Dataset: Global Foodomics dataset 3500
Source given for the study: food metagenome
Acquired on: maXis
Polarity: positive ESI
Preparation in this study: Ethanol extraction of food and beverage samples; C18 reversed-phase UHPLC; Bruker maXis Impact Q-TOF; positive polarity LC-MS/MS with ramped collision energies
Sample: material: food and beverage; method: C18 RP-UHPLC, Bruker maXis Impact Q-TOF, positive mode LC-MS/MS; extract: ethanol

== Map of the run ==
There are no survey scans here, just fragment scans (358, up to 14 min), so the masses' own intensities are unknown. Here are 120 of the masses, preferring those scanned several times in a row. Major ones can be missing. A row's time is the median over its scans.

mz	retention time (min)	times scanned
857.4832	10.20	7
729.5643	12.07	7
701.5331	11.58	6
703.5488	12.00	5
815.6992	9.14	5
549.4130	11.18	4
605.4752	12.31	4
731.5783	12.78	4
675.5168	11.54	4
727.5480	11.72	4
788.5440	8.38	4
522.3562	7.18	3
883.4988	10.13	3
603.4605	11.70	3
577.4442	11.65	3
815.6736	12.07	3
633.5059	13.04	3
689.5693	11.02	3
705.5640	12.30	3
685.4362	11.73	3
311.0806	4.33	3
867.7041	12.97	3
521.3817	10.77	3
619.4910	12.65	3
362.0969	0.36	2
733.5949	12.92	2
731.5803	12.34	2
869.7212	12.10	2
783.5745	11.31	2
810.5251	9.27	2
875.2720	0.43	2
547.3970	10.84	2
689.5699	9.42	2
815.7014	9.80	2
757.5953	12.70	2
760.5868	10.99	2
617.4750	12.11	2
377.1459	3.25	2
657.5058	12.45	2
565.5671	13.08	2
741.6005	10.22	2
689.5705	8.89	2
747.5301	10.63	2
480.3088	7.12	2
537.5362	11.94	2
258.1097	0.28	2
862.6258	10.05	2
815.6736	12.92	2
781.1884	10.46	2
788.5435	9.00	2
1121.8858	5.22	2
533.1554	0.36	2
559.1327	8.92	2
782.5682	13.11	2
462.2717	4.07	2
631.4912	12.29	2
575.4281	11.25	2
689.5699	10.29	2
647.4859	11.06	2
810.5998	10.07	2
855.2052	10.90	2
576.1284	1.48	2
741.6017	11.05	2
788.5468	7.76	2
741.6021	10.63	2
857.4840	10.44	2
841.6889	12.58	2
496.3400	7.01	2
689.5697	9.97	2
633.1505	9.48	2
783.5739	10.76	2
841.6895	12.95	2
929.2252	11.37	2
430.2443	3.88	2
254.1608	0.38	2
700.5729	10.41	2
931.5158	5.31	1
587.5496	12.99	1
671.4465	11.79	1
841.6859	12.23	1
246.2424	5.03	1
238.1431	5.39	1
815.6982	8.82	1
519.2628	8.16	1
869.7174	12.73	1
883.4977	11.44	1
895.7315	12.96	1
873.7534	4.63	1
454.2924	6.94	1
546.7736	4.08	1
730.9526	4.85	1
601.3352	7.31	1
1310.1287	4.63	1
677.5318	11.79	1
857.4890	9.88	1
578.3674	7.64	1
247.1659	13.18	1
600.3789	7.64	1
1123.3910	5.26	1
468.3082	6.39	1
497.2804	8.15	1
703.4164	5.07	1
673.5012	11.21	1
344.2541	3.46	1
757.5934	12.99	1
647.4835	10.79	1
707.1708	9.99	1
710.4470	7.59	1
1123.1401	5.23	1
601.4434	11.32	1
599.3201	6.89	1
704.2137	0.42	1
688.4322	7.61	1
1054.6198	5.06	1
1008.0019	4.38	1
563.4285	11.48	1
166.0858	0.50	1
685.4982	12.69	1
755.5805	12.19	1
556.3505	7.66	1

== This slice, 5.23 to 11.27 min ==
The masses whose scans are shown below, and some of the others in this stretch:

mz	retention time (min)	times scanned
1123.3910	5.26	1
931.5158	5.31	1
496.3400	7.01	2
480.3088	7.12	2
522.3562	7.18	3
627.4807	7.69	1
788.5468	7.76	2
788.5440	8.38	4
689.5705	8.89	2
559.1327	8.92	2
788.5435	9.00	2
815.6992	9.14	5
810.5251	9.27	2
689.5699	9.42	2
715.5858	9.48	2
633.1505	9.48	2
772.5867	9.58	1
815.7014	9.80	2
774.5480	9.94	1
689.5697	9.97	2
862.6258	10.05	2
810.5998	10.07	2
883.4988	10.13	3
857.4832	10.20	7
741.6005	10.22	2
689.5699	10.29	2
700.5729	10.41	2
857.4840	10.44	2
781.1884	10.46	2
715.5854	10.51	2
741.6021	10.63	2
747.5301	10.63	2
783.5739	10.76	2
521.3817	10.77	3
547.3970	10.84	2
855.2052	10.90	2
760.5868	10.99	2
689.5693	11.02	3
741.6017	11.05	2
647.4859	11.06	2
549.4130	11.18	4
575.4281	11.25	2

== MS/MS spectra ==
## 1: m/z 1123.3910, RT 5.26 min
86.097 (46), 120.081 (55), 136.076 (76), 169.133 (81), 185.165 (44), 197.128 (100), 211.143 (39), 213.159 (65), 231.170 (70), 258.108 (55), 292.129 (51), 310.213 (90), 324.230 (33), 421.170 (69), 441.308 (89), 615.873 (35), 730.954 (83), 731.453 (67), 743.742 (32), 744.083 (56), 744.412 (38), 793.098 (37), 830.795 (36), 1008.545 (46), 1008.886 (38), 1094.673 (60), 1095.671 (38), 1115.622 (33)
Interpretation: Fragments with one fitting formula: 120.081 C8H10N+, 86.097 C5H12N+. Possible markers: 120.081 (phenylalanine immonium), 86.097 (leucine or isoleucine immonium).

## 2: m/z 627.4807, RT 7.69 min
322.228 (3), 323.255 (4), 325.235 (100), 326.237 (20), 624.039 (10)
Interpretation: Composition C34H68NaO8+; not identified further.
Peak assignments: m/z 323.255 C18H36NaO3+

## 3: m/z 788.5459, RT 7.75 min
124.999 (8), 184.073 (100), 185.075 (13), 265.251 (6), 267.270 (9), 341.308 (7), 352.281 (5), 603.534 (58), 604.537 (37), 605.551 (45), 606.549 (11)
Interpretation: Level 3: PS 36:2 | C42H78NO10P | [M+H]+. Only the total of carbons and double bonds is known.
Peak assignments: m/z 265.251 C18H33O+; m/z 267.270 C18H35O+; m/z 603.534 C39H71O4+; m/z 605.551 C39H73O4+

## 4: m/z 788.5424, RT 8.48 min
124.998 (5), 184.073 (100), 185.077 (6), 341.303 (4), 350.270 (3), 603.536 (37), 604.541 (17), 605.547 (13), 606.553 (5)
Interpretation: Level 3: PS 36:2 | C42H78NO10P | [M+H]+. Sum composition; the individual chains are not resolved.
Peak assignments: m/z 603.536 C39H71O4+; m/z 605.547 C39H73O4+

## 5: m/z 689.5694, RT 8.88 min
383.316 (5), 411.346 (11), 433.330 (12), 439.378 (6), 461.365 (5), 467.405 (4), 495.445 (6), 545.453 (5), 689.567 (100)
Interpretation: Tentative composition C41H78NaO6+.
Peak assignments: m/z 383.316 C23H43O4+; m/z 433.330 C25H46NaO4+; m/z 467.405 C27H56NaO4+; m/z 545.453 C33H62NaO4+; m/z 689.567 C41H78NaO6+ precursor

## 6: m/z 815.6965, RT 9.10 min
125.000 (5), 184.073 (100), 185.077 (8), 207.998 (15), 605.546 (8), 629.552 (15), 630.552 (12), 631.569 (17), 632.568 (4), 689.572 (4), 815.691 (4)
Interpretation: SM 42:1;O2, C47H95N2O6P, [M+H]+; sphingomyelin by its class-specific fragments. Sum composition; the individual chains are not resolved.
Peak assignments: m/z 125.000 C2H6O4P+; m/z 184.073 C5H15NO4P+; m/z 815.691 C47H96N2O6P+ precursor

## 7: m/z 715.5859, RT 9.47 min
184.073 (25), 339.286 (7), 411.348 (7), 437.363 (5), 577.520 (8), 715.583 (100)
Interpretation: Candidate ion formulas, none certain: C43H80NaO6+ 0.11.

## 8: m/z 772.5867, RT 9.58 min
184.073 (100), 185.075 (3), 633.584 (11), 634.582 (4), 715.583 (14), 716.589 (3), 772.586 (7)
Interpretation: Composition C43H83NO8P+; not identified further. Class: Glycerophospholipids.
Peak assignments: m/z 184.073 C5H15NO4P+; m/z 633.584 C41H77O4+; m/z 772.586 C43H83NO8P+ precursor

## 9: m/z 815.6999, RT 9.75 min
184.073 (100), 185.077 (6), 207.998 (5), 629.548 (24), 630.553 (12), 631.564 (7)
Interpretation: Level 3: SM 42:1;O2 | C47H95N2O6P | [M+H]+.
Peak assignments: m/z 184.073 C5H15NO4P+

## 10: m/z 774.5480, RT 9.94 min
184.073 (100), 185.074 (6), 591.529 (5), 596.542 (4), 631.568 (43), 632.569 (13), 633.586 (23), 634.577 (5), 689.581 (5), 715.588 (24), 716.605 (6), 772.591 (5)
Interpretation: Precursor ion composition C45H77NO7P+; no structure assigned.
Peak assignments: m/z 184.073 C5H15NO4P+; m/z 596.542 C40H70NO2+; m/z 633.586 C44H75NO+•

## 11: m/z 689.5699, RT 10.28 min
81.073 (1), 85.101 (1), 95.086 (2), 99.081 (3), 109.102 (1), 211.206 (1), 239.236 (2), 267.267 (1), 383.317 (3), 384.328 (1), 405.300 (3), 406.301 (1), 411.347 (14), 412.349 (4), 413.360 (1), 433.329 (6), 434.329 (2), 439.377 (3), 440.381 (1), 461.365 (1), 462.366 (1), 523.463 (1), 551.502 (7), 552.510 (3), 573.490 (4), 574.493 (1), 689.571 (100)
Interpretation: Ion C41H78NaO6+, likely [M+Na]+ of C41H78O6; structure open.
Peak assignments: m/z 85.101 C6H13+; m/z 95.086 C7H11+; m/z 99.081 C6H11O+; m/z 109.102 C8H13+; m/z 211.206 C14H27O+; m/z 239.236 C16H31O+; m/z 267.267 C18H35O+; m/z 383.317 C23H43O4+; m/z 411.347 C25H47O4+; m/z 413.360 C25H49O4+; m/z 433.329 C25H46NaO4+; m/z 689.571 C41H78NaO6+ precursor

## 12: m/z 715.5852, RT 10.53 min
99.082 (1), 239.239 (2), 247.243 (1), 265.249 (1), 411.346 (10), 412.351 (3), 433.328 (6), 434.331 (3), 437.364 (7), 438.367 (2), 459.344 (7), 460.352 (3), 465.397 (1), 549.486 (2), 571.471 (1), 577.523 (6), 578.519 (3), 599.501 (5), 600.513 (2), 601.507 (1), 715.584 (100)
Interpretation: Ion C43H80NaO6+, likely [M+Na]+ of C43H80O6; structure open. Class: Glycerolipids.
Peak assignments: m/z 247.243 C18H31+; m/z 265.249 C16H34NaO+; m/z 437.364 C27H49O4+; m/z 459.344 C27H48NaO4+; m/z 571.471 C35H64NaO4+; m/z 599.501 C37H68NaO4+; m/z 715.584 C43H80NaO6+ precursor

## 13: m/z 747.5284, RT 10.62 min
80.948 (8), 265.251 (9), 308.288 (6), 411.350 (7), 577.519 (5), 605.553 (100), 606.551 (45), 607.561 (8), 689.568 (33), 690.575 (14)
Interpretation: Tentative composition C42H77NaO7P+. Another ion of the same compound would help confirm this.
Peak assignments: m/z 605.553 C39H73O4+

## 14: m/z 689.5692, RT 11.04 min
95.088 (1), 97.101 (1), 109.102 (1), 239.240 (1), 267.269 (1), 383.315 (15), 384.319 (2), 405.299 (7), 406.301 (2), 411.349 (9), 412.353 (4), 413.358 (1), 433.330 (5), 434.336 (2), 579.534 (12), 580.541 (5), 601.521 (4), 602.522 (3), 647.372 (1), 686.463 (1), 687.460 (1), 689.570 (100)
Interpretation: Ion C41H78NaO6+, likely [M+Na]+ of C41H78O6; structure open. Class: Glycerolipids.
Peak assignments: m/z 97.101 C7H13+; m/z 109.102 C8H13+; m/z 267.269 C18H35O+; m/z 405.299 C23H42NaO4+; m/z 411.349 C25H47O4+; m/z 433.330 C25H46NaO4+; m/z 601.521 C39H69O4+; m/z 689.570 C41H78NaO6+ precursor

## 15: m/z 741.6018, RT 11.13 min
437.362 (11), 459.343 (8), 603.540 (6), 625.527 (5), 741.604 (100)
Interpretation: Tentative composition C45H82NaO6+.
Peak assignments: m/z 459.343 C27H48NaO4+; m/z 741.604 C45H82NaO6+ precursor

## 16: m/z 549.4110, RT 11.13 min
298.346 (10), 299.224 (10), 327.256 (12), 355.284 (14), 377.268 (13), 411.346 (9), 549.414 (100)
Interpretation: Tentative composition C31H58NaO6+.
Peak assignments: m/z 355.284 C21H39O4+; m/z 377.268 C21H38NaO4+; m/z 549.414 C31H58NaO6+ precursor

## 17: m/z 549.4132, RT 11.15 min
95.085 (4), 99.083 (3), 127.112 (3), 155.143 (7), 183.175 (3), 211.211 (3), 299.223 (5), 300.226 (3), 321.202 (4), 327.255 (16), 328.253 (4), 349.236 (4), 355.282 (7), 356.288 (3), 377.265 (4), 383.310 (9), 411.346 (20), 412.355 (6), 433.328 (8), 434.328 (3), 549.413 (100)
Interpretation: Tentative composition C31H58NaO6+.
Peak assignments: m/z 95.085 C7H11+; m/z 127.112 C8H15O+; m/z 155.143 C10H19O+; m/z 183.175 C12H23O+; m/z 299.223 C17H31O4+; m/z 321.202 C17H30NaO4+; m/z 327.255 C19H35O4+; m/z 349.236 C19H34NaO4+; m/z 377.265 C21H38NaO4+; m/z 433.328 C25H46NaO4+; m/z 549.413 C31H58NaO6+ precursor

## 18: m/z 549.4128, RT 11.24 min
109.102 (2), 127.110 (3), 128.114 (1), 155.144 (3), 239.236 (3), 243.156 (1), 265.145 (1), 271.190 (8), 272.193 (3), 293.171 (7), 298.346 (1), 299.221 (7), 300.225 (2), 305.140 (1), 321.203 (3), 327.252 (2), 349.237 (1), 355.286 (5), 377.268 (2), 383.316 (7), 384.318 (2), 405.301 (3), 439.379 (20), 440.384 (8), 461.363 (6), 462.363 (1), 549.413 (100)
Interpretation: Tentative composition C31H58NaO6+.
Peak assignments: m/z 109.102 C8H13+; m/z 155.144 C10H19O+; m/z 239.236 C16H31O+; m/z 243.156 C11H24NaO4+; m/z 265.145 C15H21O4+; m/z 271.190 C15H27O4+; m/z 293.171 C15H26NaO4+; m/z 299.221 C17H31O4+; m/z 321.203 C17H30NaO4+; m/z 355.286 C21H39O4+; m/z 377.268 C21H38NaO4+; m/z 383.316 C23H43O4+; m/z 439.379 C27H51O4+; m/z 549.413 C31H58NaO6+ precursor

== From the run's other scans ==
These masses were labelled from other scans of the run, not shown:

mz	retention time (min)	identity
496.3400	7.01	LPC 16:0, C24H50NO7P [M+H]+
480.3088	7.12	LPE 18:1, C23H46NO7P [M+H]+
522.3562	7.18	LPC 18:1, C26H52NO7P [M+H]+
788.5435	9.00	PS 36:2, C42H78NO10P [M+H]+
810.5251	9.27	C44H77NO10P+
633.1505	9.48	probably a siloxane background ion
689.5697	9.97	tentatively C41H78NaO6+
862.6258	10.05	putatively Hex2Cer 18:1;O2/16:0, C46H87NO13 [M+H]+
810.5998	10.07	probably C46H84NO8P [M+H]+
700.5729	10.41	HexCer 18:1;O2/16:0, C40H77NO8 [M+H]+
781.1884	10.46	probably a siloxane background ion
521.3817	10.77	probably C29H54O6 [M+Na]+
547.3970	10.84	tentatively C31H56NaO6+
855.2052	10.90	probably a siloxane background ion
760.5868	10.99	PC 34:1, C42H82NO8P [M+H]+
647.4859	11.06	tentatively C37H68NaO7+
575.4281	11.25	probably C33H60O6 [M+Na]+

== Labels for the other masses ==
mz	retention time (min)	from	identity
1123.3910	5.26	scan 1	unlabelled
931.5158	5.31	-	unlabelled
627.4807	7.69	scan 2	C34H68NaO8+
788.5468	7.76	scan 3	PS 36:2, C42H78NO10P [M+H]+
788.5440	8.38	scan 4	PS 36:2, C42H78NO10P [M+H]+
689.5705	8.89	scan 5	tentatively C41H78NaO6+
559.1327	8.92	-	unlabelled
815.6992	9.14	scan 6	SM 42:1;O2, C47H95N2O6P [M+H]+
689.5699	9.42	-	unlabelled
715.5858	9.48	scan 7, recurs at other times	unlabelled (perhaps background, or a peak's tail)
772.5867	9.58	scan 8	C43H83NO8P+
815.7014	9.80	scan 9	SM 42:1;O2, C47H95N2O6P [M+H]+
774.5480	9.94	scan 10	C45H77NO7P+
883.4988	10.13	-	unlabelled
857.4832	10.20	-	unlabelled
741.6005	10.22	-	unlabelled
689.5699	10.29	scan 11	probably C41H78O6 [M+Na]+
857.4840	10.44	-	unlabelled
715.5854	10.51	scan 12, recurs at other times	probably C43H80O6 [M+Na]+ (perhaps background, or a peak's tail)
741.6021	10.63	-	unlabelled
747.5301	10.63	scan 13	tentatively C42H77NaO7P+
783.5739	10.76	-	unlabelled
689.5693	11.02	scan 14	probably C41H78O6 [M+Na]+
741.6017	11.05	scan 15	tentatively C45H82NaO6+
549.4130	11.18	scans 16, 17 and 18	tentatively C31H58NaO6+